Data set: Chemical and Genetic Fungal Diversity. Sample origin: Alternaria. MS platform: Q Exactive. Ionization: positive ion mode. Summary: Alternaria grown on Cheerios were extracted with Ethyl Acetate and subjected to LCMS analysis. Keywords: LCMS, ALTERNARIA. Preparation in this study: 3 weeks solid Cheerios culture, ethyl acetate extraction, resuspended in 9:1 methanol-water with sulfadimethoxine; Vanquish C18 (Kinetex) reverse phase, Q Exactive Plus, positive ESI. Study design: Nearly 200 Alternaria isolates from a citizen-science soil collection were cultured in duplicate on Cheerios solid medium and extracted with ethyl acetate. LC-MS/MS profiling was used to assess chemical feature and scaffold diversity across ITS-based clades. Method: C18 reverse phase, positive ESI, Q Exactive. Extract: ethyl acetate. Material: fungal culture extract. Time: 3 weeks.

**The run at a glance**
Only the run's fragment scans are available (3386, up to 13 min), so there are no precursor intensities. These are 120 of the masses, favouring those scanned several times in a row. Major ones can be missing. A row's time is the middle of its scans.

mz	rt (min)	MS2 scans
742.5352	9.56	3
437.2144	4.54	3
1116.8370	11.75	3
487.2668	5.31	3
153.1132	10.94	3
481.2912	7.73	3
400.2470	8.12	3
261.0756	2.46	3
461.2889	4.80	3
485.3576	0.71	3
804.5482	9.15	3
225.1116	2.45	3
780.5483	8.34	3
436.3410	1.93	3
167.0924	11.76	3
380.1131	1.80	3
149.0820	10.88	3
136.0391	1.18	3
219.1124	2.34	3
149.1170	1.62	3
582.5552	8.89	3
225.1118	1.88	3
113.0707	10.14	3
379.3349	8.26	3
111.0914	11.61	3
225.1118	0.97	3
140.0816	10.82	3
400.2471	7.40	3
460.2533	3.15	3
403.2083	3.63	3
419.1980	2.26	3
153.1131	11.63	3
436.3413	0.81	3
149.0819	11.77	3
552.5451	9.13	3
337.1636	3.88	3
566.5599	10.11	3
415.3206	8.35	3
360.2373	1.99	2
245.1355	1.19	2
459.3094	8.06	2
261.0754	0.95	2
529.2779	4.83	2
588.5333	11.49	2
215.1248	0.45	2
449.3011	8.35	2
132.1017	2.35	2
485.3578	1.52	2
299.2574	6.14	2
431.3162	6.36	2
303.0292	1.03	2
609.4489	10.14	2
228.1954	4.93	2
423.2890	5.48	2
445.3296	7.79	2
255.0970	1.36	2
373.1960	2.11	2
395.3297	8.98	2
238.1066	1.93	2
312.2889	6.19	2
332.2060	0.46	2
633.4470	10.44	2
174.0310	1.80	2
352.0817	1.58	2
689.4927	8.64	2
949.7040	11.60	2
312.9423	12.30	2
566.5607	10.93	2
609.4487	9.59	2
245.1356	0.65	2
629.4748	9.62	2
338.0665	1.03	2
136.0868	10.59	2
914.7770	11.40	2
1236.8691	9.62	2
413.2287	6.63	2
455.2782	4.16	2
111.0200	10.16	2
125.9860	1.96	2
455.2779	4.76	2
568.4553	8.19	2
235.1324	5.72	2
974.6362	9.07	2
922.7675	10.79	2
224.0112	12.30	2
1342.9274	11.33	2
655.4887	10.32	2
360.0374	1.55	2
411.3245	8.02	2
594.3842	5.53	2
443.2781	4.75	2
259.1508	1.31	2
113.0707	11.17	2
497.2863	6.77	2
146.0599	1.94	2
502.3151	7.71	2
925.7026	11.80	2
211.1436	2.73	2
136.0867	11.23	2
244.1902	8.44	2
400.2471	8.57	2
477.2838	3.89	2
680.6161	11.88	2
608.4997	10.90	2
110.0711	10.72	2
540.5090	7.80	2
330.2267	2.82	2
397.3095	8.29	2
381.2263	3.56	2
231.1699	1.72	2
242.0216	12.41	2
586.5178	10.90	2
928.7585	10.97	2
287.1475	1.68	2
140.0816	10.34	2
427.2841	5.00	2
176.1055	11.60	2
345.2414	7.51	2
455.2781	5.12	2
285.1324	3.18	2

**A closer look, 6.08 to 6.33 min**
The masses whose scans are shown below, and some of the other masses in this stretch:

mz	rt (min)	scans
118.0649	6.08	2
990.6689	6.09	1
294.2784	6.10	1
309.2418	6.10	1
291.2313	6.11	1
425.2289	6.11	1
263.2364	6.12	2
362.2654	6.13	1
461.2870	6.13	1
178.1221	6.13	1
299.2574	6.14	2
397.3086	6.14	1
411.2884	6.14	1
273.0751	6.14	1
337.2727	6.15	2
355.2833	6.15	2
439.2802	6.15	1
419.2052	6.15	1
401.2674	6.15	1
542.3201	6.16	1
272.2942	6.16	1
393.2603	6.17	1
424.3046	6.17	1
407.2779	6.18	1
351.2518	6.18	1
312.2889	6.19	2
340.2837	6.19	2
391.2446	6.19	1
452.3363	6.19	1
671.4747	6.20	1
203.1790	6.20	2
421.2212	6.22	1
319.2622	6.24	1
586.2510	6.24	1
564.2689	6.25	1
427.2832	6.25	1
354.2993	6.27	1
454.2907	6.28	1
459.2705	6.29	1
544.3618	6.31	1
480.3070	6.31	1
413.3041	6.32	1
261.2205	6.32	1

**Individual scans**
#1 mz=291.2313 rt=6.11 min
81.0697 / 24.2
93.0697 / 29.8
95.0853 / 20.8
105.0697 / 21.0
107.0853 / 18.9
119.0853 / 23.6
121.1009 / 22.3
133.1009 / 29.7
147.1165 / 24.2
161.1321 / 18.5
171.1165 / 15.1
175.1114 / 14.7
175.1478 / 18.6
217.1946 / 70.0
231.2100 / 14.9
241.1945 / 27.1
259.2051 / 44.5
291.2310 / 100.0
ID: Ion formula C19H31O2+; adduct and structure open. Estimated probability 1.00.
Fragment ions: 291.2310 C19H31O2+ precursor; 259.2051 C18H27O+ loss of CH4O; 241.1945 C18H25+; 231.2100 C17H27+ loss of C2H4O2; 217.1946 C16H25+ loss of C3H6O2; 175.1478 C13H19+ loss of C6H12O2; 175.1114 C12H15O+ loss of C7H16O; 161.1321 C12H17+ loss of C7H14O2; 147.1165 C11H15+ loss of C8H16O2; 119.0853 C9H11+ loss of C10H20O2; 107.0853 C8H11+ loss of C11H20O2; 105.0697 C8H9+ loss of C11H22O2; 95.0853 C7H11+ loss of C12H20O2; 93.0697 C7H9+ loss of C12H22O2; 81.0697 C6H9+

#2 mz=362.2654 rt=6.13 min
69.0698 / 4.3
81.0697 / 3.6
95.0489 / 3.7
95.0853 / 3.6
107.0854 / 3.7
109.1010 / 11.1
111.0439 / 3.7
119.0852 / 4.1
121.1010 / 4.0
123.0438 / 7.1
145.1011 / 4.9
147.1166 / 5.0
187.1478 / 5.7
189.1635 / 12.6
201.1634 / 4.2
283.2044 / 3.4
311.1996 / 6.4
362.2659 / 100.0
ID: A weak lead: NAE 18:2;O, C20H37NO3, [M+Na]+. This ion alone may not settle the call. Estimated probability 0.82.
Fragment ions: 362.2659 C20H37NNaO3+ precursor; 189.1635 C14H21+; 187.1478 C14H19+; 147.1166 C11H15+; 145.1011 C11H13+; 123.0438 C7H7O2+; 119.0852 C9H11+; 111.0439 C6H7O2+; 109.1010 C8H13+; 107.0854 C8H11+; 95.0853 C7H11+; 95.0489 C6H7O+; 81.0697 C6H9+; 69.0698 C5H9+

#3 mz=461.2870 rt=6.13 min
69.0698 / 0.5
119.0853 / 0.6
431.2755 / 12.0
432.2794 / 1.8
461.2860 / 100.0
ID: Ion formula probably C25H42NaO6+. A better scan would help confirm this. Estimated probability 0.79.
Fragment ions: 461.2860 C25H42NaO6+ precursor; 431.2755 C24H40NaO5+ loss of CH2O; 119.0853 C9H11+; 69.0698 C5H9+

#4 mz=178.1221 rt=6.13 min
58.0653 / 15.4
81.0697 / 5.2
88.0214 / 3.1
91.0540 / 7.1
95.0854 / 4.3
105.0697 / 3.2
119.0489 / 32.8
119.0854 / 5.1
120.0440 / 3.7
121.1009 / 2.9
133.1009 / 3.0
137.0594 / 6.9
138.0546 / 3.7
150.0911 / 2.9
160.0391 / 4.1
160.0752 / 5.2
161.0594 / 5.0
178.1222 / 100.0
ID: Likely formula C11H15NO ([M+H]+, ion C11H16NO+). Estimated probability 0.85.
Fragment ions: 178.1222 C11H16NO+ precursor; 150.0911 C9H12NO+ loss of C2H4; 120.0440 C7H6NO+ loss of C4H10; 119.0854 C9H11+ loss of C2H5NO; 119.0489 C8H7O+ loss of C3H9N; 105.0697 C8H9+ loss of C3H7NO; 95.0854 C7H11+ loss of C4H5NO; 91.0540 C7H7+ loss of C4H9NO; 81.0697 C6H9+ loss of C5H7NO; 58.0653 C3H8N+ loss of C8H8O

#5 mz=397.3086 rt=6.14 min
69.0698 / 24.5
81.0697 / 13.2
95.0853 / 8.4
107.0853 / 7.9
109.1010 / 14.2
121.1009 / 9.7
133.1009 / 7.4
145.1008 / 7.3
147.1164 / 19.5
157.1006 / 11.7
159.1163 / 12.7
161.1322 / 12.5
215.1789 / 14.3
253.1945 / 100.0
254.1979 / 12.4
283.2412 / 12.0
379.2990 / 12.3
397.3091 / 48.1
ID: Ion formula C27H41O2+; adduct and structure open. Estimated probability 1.00.
Fragment ions: 397.3091 C27H41O2+ precursor; 379.2990 C27H39O+ loss of H2O; 283.2412 C21H31+ loss of C6H10O2; 253.1945 C19H25+ loss of C8H16O2; 215.1789 C16H23+ loss of C11H18O2; 161.1322 C12H17+; 159.1163 C12H15+; 157.1006 C12H13+; 147.1164 C11H15+; 145.1008 C11H13+; 109.1010 C8H13+; 107.0853 C8H11+; 95.0853 C7H11+; 81.0697 C6H9+; 69.0698 C5H9+

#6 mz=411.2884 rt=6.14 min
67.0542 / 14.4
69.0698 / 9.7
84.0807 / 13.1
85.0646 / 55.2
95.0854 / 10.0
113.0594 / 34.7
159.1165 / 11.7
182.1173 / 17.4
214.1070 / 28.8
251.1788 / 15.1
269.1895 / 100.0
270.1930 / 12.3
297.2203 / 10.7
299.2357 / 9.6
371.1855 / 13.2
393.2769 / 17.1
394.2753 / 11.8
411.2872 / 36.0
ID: Level 4: C27H39O3+.
Fragment ions: 411.2872 C27H39O3+ precursor; 393.2769 C27H37O2+ loss of H2O; 299.2357 C21H31O+ loss of C6H8O2; 297.2203 C21H29O+ loss of C6H10O2; 269.1895 C19H25O+ loss of C8H14O2; 251.1788 C19H23+ loss of C8H16O3; 159.1165 C12H15+; 113.0594 C6H9O2+; 95.0854 C7H11+; 85.0646 C5H9O+; 69.0698 C5H9+; 67.0542 C5H7+

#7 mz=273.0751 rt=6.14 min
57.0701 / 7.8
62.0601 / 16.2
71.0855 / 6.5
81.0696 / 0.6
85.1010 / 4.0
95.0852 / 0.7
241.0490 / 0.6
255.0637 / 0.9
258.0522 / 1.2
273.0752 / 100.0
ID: Likely formula C15H12O5 ([M+H]+, ion C15H13O5+).

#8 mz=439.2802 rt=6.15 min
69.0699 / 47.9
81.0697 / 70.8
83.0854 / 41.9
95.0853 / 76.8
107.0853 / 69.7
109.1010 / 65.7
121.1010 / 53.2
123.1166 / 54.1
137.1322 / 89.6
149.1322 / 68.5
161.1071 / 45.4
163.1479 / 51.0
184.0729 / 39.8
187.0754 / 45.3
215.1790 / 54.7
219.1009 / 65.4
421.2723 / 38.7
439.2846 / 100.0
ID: Small ions: 163.1479 C12H19+, 161.1071 C10H13N2+, 149.1322 C11H17+, 137.1322 C10H17+, 109.1010 C8H13+, 107.0853 C8H11+, 95.0853 C7H11+, 83.0854 C6H11+, 81.0697 C6H9+, 69.0699 C5H9+. Candidate ion formulas, none certain: C23H39N2O6+ 0.32.

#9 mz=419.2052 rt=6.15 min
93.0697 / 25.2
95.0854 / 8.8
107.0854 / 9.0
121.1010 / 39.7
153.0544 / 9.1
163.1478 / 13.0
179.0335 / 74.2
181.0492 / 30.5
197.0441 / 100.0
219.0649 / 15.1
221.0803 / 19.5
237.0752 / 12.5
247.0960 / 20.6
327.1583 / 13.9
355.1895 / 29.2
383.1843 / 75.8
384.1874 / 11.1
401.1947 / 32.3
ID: Likely formula C23H30O7 ([M+H]+, ion C23H31O7+). Estimated probability 0.80.
Fragment ions: 401.1947 C23H29O6+ loss of H2O; 383.1843 C23H27O5+ loss of 2 H2O; 355.1895 C22H27O4+ loss of CH2O2 + H2O; 327.1583 C20H23O4+ loss of C3H8O3; 247.0960 C14H15O4+ loss of C9H16O3; 237.0752 C12H13O5+ loss of C11H18O2; 221.0803 C12H13O4+ loss of C11H18O3; 219.0649 C12H11O4+; 197.0441 C9H9O5+; 181.0492 C9H9O4+; 179.0335 C9H7O4+; 163.1478 C12H19+; 153.0544 C8H9O3+; 107.0854 C8H11+; 95.0854 C7H11+; 93.0697 C7H9+

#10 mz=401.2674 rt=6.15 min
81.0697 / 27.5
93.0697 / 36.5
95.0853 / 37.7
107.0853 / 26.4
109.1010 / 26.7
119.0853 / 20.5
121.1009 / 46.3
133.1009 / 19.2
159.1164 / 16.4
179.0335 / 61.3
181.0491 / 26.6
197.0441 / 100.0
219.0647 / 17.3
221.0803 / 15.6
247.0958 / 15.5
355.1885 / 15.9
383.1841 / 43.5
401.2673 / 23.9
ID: Ion formula C25H37O4+; adduct and structure open. Estimated probability 0.99.
Possible structures for C25H36O4 [M+H]+ (probability): cacospongionolide B, C=C1CCCC2C1(C)CCC(C)C2(C)CCC1=CCC(C2=CC(=O)OC2O)OC1 7%; cacospongionolide, CC1CCC23CC2(C)CCCC3C1(C)CCC1=CCC(C2=CC(=O)OC2O)OC1 3%; other 90%
Fragment ions: 401.2673 C25H37O4+ precursor; 247.0958 C14H15O4+ loss of C11H22; 221.0803 C12H13O4+ loss of C13H24; 219.0647 C12H11O4+ loss of C13H26; 181.0491 C9H9O4+; 179.0335 C9H7O4+; 159.1164 C12H15+; 119.0853 C9H11+; 109.1010 C8H13+; 107.0853 C8H11+; 95.0853 C7H11+; 93.0697 C7H9+; 81.0697 C6H9+

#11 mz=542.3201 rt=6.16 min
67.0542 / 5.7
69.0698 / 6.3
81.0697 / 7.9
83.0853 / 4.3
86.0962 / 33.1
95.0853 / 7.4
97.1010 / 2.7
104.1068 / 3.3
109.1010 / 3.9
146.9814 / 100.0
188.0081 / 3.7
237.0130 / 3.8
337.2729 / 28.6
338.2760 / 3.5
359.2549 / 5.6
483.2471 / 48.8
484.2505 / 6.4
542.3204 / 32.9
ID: Likely formula C26H50NO7P ([M+Na]+, ion C26H50NNaO7P+). Estimated probability 0.97. Class: Glycerophospholipids.
Fragment ions: 542.3204 C26H50NNaO7P+ precursor; 483.2471 C23H41NaO7P+ loss of C3H9N; 359.2549 C21H36NaO3+ loss of C5H14NO4P; 337.2729 C21H37O3+; 146.9814 C2H5NaO4P+; 95.0853 C7H11+; 86.0962 C5H12N+; 83.0853 C6H11+; 81.0697 C6H9+; 69.0698 C5H9+; 67.0542 C5H7+

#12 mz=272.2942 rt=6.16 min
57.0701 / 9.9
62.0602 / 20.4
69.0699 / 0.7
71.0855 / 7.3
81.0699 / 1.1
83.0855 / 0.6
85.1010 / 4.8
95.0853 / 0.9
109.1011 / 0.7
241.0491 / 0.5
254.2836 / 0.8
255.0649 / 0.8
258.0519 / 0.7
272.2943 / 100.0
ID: Likely formula C17H37NO ([M+H]+, ion C17H38NO+). Estimated probability 0.98.
Possible structures for C17H37NO [M+H]+ (probability): CCCCCCCCCCCCCC(C)NCCO (in silico) 12%; 2-pentadecoxyethanamine, CCCCCCCCCCCCCCCOCCN 10%; other 78%
Fragment ions: 272.2943 C17H38NO+ precursor; 95.0853 C7H11+; 85.1010 C6H13+ loss of C11H25NO; 81.0699 C6H9+; 71.0855 C5H11+; 62.0602 C2H8NO+; 57.0701 C4H9+

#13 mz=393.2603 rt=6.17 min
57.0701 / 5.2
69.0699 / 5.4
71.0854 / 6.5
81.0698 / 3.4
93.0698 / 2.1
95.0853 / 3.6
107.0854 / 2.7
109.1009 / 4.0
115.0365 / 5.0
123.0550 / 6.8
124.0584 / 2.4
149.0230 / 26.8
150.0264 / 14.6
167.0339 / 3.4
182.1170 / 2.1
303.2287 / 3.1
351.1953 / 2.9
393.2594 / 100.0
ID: Ion formula probably C21H38NaO5+. A better scan would help confirm this.

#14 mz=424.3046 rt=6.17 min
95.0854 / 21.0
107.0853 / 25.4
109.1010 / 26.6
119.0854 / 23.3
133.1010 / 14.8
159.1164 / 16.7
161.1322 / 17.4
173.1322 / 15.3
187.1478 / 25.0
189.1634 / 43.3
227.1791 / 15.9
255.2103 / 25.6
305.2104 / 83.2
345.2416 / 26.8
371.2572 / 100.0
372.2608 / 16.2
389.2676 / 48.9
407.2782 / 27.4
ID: Likely formula C24H38O5 ([M+NH4]+, ion C24H42NO5+). Estimated probability 0.98.
Possible structures for C24H38O5 [M+NH4]+ (probability): CC1=C(CCC2(C)CCC(C(C)C(=O)O)OO2)C2(C)CCCC(C)(C)C2CC1=O 5%; CC1=CC2CC3(C)OC(C4(C)CCC(C(C)C(=O)O)OO4)CC3C(C)(C)C2CC1 4%; CC1=CC2CC(C)C3(C)CC(C4(C)CCC(C(C)C(=O)O)OO4)OC3(C)C2CC1 4%; other 87%
Fragment ions: 407.2782 C24H39O5+ loss of NH3; 389.2676 C24H37O4+ loss of H2O + NH3; 371.2572 C24H35O3+ loss of 2 H2O + NH3; 345.2416 C22H33O3+; 305.2104 C19H29O3+ loss of C5H13NO2; 227.1791 C17H23+; 189.1634 C14H21+; 187.1478 C14H19+; 173.1322 C13H17+; 161.1322 C12H17+; 159.1164 C12H15+; 119.0854 C9H11+; 109.1010 C8H13+; 107.0853 C8H11+; 95.0854 C7H11+

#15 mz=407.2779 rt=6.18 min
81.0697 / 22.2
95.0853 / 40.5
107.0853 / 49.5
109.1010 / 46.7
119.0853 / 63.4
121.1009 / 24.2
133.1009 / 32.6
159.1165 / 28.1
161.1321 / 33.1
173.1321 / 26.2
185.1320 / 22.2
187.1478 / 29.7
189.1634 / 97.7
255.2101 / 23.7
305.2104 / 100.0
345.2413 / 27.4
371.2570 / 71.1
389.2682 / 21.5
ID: Elutes with scan 14, and together they fit one molecule, C24H38O5, as [M+NH4]+ there and [M+H]+ here. So this ion is probably C24H39O5+.
Fragment ions: 389.2682 C24H37O4+ loss of H2O; 371.2570 C24H35O3+ loss of 2 H2O; 345.2413 C22H33O3+ loss of C2H6O2; 305.2104 C19H29O3+ loss of C5H10O2; 255.2101 C19H27+ loss of C5H12O5; 189.1634 C14H21+; 187.1478 C14H19+; 185.1320 C14H17+; 173.1321 C13H17+; 161.1321 C12H17+; 159.1165 C12H15+; 119.0853 C9H11+; 109.1010 C8H13+; 107.0853 C8H11+; 95.0853 C7H11+; 81.0697 C6H9+

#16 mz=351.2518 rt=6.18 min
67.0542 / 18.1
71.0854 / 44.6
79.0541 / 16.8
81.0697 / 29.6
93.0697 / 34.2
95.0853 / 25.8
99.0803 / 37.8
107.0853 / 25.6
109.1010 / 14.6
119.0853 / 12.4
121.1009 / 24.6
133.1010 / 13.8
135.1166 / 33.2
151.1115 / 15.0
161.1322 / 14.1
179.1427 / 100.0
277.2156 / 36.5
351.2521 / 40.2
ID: Ion formula C21H35O4+; adduct and structure open. Estimated probability 1.00.
Fragment ions: 351.2521 C21H35O4+ precursor; 277.2156 C18H29O2+ loss of C3H6O2; 179.1427 C12H19O+ loss of C9H16O3; 161.1322 C12H17+ loss of C9H18O4; 151.1115 C10H15O+; 135.1166 C10H15+; 119.0853 C9H11+; 109.1010 C8H13+; 107.0853 C8H11+; 99.0803 C6H11O+; 95.0853 C7H11+; 93.0697 C7H9+; 81.0697 C6H9+; 79.0541 C6H7+; 71.0854 C5H11+; 67.0542 C5H7+

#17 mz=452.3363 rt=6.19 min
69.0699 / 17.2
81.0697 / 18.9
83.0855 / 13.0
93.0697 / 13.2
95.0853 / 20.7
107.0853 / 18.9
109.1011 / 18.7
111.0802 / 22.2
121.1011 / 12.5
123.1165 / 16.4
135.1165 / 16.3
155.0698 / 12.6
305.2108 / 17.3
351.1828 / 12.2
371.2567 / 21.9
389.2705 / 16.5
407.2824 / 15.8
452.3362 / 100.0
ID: Ion formula probably C26H46NO5+. Estimated probability 0.61.
Fragment ions: 452.3362 C26H46NO5+ precursor; 371.2567 C24H35O3+; 305.2108 C19H29O3+ loss of C7H17NO2; 155.0698 C8H11O3+; 135.1165 C10H15+; 111.0802 C7H11O+; 109.1011 C8H13+; 107.0853 C8H11+; 95.0853 C7H11+; 93.0697 C7H9+; 83.0855 C6H11+; 81.0697 C6H9+; 69.0699 C5H9+

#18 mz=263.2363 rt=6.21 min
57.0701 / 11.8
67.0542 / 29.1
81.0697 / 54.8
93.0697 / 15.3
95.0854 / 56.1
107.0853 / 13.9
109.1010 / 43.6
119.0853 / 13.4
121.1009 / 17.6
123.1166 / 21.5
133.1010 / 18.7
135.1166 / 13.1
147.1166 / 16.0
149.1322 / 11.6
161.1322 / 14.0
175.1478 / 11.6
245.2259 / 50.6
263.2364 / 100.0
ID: Ion formula C18H31O+; adduct and structure open. Estimated probability 1.00. Class: Fatty Acyls.
Fragment ions: 263.2364 C18H31O+ precursor; 245.2259 C18H29+ loss of H2O; 175.1478 C13H19+ loss of C5H12O; 161.1322 C12H17+ loss of C6H14O; 149.1322 C11H17+ loss of C7H14O; 147.1166 C11H15+ loss of C7H16O; 135.1166 C10H15+ loss of C8H16O; 119.0853 C9H11+ loss of C9H20O; 109.1010 C8H13+ loss of C10H18O; 107.0853 C8H11+ loss of C10H20O; 95.0854 C7H11+ loss of C11H20O; 93.0697 C7H9+ loss of C11H22O; 81.0697 C6H9+ loss of C12H22O; 67.0542 C5H7+ loss of C13H24O; 57.0701 C4H9+

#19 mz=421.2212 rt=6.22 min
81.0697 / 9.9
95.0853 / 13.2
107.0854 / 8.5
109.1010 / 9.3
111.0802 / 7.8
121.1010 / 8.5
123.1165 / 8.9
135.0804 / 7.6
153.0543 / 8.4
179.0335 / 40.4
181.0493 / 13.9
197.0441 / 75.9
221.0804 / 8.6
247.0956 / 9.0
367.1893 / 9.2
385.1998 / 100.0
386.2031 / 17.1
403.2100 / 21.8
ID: Likely formula C23H32O7 ([M+H]+, ion C23H33O7+). Estimated probability 0.91.
Fragment ions: 403.2100 C23H31O6+ loss of H2O; 385.1998 C23H29O5+ loss of 2 H2O; 367.1893 C23H27O4+ loss of 3 H2O; 247.0956 C14H15O4+ loss of C9H18O3; 221.0804 C12H13O4+; 197.0441 C9H9O5+; 181.0493 C9H9O4+; 179.0335 C9H7O4+; 153.0543 C8H9O3+; 135.0804 C9H11O+; 111.0802 C7H11O+; 109.1010 C8H13+; 107.0854 C8H11+; 95.0853 C7H11+; 81.0697 C6H9+

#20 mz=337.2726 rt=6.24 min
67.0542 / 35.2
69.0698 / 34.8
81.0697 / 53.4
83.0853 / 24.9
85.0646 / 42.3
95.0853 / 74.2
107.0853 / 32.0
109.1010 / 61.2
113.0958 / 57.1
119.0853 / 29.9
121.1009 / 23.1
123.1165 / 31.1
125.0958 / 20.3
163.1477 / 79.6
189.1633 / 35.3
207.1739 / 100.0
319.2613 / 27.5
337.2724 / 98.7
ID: Ion formula C21H37O3+; adduct and structure open. Estimated probability 0.98.
Fragment ions: 337.2724 C21H37O3+ precursor; 207.1739 C14H23O+ loss of C7H14O2; 189.1633 C14H21+ loss of C7H16O3; 163.1477 C12H19+ loss of C9H18O3; 125.0958 C8H13O+; 119.0853 C9H11+; 113.0958 C7H13O+; 109.1010 C8H13+; 107.0853 C8H11+; 95.0853 C7H11+; 85.0646 C5H9O+; 83.0853 C6H11+; 81.0697 C6H9+; 69.0698 C5H9+; 67.0542 C5H7+

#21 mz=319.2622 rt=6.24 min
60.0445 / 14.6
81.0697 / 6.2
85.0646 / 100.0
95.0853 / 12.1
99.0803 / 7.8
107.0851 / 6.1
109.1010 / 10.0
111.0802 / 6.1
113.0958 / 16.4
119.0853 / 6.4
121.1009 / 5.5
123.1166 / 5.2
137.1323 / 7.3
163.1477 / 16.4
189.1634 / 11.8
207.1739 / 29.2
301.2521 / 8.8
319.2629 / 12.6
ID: Ion formula C21H35O2+; adduct and structure open. Estimated probability 0.98.
Fragment ions: 319.2629 C21H35O2+ precursor; 301.2521 C21H33O+ loss of H2O; 207.1739 C14H23O+ loss of C7H12O; 189.1634 C14H21+ loss of C7H14O2; 163.1477 C12H19+ loss of C9H16O2; 137.1323 C10H17+ loss of C11H18O2; 119.0853 C9H11+; 113.0958 C7H13O+; 111.0802 C7H11O+; 109.1010 C8H13+; 107.0851 C8H11+; 99.0803 C6H11O+; 95.0853 C7H11+; 85.0646 C5H9O+; 81.0697 C6H9+

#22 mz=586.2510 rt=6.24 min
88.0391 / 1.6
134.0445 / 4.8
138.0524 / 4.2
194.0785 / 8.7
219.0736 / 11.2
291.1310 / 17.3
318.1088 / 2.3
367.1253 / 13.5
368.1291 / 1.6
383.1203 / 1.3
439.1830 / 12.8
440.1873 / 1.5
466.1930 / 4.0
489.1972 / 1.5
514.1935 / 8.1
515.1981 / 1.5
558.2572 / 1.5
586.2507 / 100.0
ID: Likely formula C31H37N3O7 ([M+Na]+, ion C31H37N3NaO7+). Estimated probability 0.97.
Possible structures for C31H37N3O7 [M+Na]+ (probability): CC1NC(=O)C(C(C)C)OC(=O)C(Cc2ccccc2)NC(=O)C(Cc2ccccc2)OC(=O)C2CCCN2C1=O (in silico) 14%; other 86%
Fragment ions: 586.2507 C31H37N3NaO7+ precursor; 558.2572 C30H37N3NaO6+ loss of CO; 514.1935 C27H29N3NaO6+ loss of C4H8O; 489.1972 C26H30N2NaO6+ loss of C5H7NO; 466.1930 C23H29N3NaO6+ loss of C8H8O; 439.1830 C22H28N2NaO6+ loss of C9H9NO; 383.1203 C18H20N2NaO6+; 367.1253 C18H20N2NaO5+; 291.1310 C13H20N2NaO4+; 219.0736 C9H12N2NaO3+; 194.0785 C8H13NNaO3+; 138.0524 C5H9NNaO2+; 134.0445 C4H8NO4+; 88.0391 C3H6NO2+

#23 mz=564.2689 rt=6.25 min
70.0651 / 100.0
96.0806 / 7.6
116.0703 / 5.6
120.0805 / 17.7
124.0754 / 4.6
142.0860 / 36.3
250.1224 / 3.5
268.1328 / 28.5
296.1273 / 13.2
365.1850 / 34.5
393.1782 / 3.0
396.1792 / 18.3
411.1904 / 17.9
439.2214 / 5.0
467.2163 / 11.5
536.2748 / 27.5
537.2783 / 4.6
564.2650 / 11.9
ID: Elutes with scan 22, and the two masses fit one molecule, C31H37N3O7, as [M+Na]+ there and [M+H]+ here. That would make the ion C31H38N3O7+.
Possible structures for C31H37N3O7 [M+H]+ (probability): CC1NC(=O)C(C(C)C)OC(=O)C(Cc2ccccc2)NC(=O)C(Cc2ccccc2)OC(=O)C2CCCN2C1=O (in silico) 18%; other 82%
Fragment ions: 564.2650 C31H38N3O7+ precursor; 536.2748 C30H38N3O6+ loss of CO; 467.2163 C26H31N2O6+ loss of C5H7NO; 439.2214 C25H31N2O5+ loss of C6H7NO2; 411.1904 C23H27N2O5+ loss of C8H11NO2; 396.1792 C23H26NO5+ loss of C8H12N2O2; 365.1850 C22H25N2O3+ loss of C9H13NO4; 296.1273 C18H18NO3+; 268.1328 C17H18NO2+; 142.0860 C7H12NO2+; 124.0754 C7H10NO+; 120.0805 C8H10N+; 116.0703 C5H10NO2+; 96.0806 C6H10N+; 70.0651 C4H8N+

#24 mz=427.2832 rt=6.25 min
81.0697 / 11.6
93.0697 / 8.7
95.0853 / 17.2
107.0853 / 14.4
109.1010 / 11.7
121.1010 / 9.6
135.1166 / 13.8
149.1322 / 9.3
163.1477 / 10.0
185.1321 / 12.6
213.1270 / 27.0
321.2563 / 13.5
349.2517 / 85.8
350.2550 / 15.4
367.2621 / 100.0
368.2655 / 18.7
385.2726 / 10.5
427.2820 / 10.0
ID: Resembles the [M+H]+ spectrum of 1-Naphthalenepentanoic acid, decahydro-5-(methoxycarbonyl)-beta,5,8a-trimethyl-2-methylene- (C=C1CCC2C(C)(C(=O)OC)CCCC2(C)C1CCC(C)CC(=O)O, m/z 351.2530); the precursor differs by +C6H4. 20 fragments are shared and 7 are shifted. Likely C27H38O4, observed as [M+H]+. The scaffold is a hypothesis.
Fragment ions: 427.2820 C27H39O4+ precursor; 367.2621 C25H35O2+ loss of C2H4O2; 349.2517 C25H33O+ loss of C2H6O3; 321.2563 C24H33+ loss of C3H6O4; 185.1321 C14H17+; 163.1477 C12H19+; 149.1322 C11H17+; 135.1166 C10H15+; 109.1010 C8H13+; 107.0853 C8H11+; 95.0853 C7H11+; 93.0697 C7H9+; 81.0697 C6H9+

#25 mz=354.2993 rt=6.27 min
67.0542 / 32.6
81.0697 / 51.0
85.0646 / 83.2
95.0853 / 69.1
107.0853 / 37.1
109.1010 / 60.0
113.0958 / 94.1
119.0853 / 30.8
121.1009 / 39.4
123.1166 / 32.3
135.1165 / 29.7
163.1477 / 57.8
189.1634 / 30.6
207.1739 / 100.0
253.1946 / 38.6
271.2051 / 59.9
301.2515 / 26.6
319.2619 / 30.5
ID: Likely formula C21H36O3 ([M+NH4]+, ion C21H40NO3+). Estimated probability 0.94.
Fragment ions: 319.2619 C21H35O2+ loss of H2O + NH3; 301.2515 C21H33O+ loss of 2 H2O + NH3; 207.1739 C14H23O+ loss of C7H17NO2; 189.1634 C14H21+; 163.1477 C12H19+ loss of C9H21NO3; 135.1165 C10H15+; 119.0853 C9H11+; 113.0958 C7H13O+; 109.1010 C8H13+; 107.0853 C8H11+; 95.0853 C7H11+; 85.0646 C5H9O+; 81.0697 C6H9+; 67.0542 C5H7+

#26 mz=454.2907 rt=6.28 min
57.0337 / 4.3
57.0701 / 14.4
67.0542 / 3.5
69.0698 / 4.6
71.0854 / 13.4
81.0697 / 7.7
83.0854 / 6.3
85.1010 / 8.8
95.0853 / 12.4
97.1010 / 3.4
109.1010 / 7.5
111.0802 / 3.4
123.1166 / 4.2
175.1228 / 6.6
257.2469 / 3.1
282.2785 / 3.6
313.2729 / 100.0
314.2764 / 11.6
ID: Level 3: LPE 16:0 | C21H44NO7P | [M+H]+.
Fragment ions: 313.2729 C19H37O3+ loss of C2H8NO4P; 109.1010 C8H13+; 95.0853 C7H11+; 85.1010 C6H13+; 83.0854 C6H11+; 81.0697 C6H9+; 71.0854 C5H11+; 69.0698 C5H9+; 57.0701 C4H9+; 57.0337 C3H5O+

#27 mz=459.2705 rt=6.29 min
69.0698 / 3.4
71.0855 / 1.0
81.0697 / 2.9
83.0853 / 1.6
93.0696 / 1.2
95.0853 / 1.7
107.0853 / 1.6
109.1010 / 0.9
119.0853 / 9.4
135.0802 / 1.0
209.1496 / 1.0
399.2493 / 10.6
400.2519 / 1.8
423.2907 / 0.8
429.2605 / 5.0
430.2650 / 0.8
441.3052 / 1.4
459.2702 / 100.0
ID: Likely formula C25H40O6 ([M+Na]+, ion C25H40NaO6+). Estimated probability 0.97.
Fragment ions: 459.2702 C25H40NaO6+ precursor; 429.2605 C24H38NaO5+ loss of CH2O; 399.2493 C23H36NaO4+ loss of C2H4O2; 135.0802 C9H11O+; 119.0853 C9H11+; 109.1010 C8H13+; 107.0853 C8H11+; 95.0853 C7H11+; 93.0696 C7H9+; 83.0853 C6H11+; 81.0697 C6H9+; 71.0855 C5H11+; 69.0698 C5H9+

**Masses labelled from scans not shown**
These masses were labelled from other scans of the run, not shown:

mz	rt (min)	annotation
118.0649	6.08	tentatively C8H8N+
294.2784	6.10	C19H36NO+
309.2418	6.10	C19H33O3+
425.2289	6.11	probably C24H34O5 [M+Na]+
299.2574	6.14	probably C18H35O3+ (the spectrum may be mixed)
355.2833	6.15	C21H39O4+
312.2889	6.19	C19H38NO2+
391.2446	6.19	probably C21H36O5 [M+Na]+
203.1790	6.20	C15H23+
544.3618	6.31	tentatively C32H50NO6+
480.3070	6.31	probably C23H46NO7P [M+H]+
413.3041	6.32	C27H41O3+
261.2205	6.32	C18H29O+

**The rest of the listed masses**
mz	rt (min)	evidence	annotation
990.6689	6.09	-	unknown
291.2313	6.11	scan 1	C19H31O2+
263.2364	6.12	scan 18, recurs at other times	C18H31O+ (perhaps background, or a peak's tail)
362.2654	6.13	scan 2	tentatively NAE 18:2;O, C20H37NO3 [M+Na]+
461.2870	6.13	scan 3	tentatively C25H42NaO6+
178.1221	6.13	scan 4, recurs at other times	probably C11H15NO [M+H]+ (perhaps background, or a peak's tail)
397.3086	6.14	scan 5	C27H41O2+
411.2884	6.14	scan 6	C27H39O3+
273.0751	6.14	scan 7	probably C15H12O5 [M+H]+
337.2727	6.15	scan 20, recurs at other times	C21H37O3+ (perhaps background, or a peak's tail)
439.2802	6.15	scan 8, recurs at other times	unknown (perhaps background, or a peak's tail)
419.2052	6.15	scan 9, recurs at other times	probably C23H30O7 [M+H]+ (perhaps background, or a peak's tail)
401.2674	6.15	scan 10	C25H37O4+
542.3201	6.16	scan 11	probably C26H50NO7P [M+Na]+
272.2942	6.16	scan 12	probably C17H37NO [M+H]+
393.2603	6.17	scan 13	tentatively C21H38NaO5+
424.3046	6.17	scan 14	probably C24H38O5 [M+NH4]+
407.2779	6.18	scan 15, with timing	probably [M+H]+ of the molecule that gives 424.3046 (C24H38O5)
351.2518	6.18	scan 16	C21H35O4+
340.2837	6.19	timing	probably [M+H]+ of the molecule that gives 362.2654 (tentatively NAE 18:2;O)
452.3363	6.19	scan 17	tentatively C26H46NO5+
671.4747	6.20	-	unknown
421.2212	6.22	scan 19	probably C23H32O7 [M+H]+
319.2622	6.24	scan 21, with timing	probably [M+H-H2O]+ of the molecule that gives 354.2993 (C21H36O3)
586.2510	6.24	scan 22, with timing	probably [M+Na]+ of the molecule that gives 564.2689 (C31H37N3O7)
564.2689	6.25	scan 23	probably C31H37N3O7 [M+H]+
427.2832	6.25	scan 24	probably C27H38O4 [M+H]+
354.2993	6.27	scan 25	probably C21H36O3 [M+NH4]+
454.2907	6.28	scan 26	LPE 16:0, C21H44NO7P [M+H]+
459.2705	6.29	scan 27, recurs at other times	probably C25H40O6 [M+Na]+ (perhaps background, or a peak's tail)

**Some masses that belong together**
- At 6.13 min, 2 masses probably come from one molecule, tentatively NAE 18:2;O (C20H37NO3): 362.2654 [M+Na]+ and 340.2837 [M+H]+.
- At 6.17 min, 2 masses probably come from one molecule, C24H38O5: 424.3046 [M+NH4]+ and 407.2779 [M+H]+.
- At 6.25 min, 2 masses probably come from one molecule, C31H37N3O7: 564.2689 [M+H]+ and 586.2510 [M+Na]+.
- At 6.27 min, 2 masses probably come from one molecule, C21H36O3: 354.2993 [M+NH4]+ and 319.2622 [M+H-H2O]+.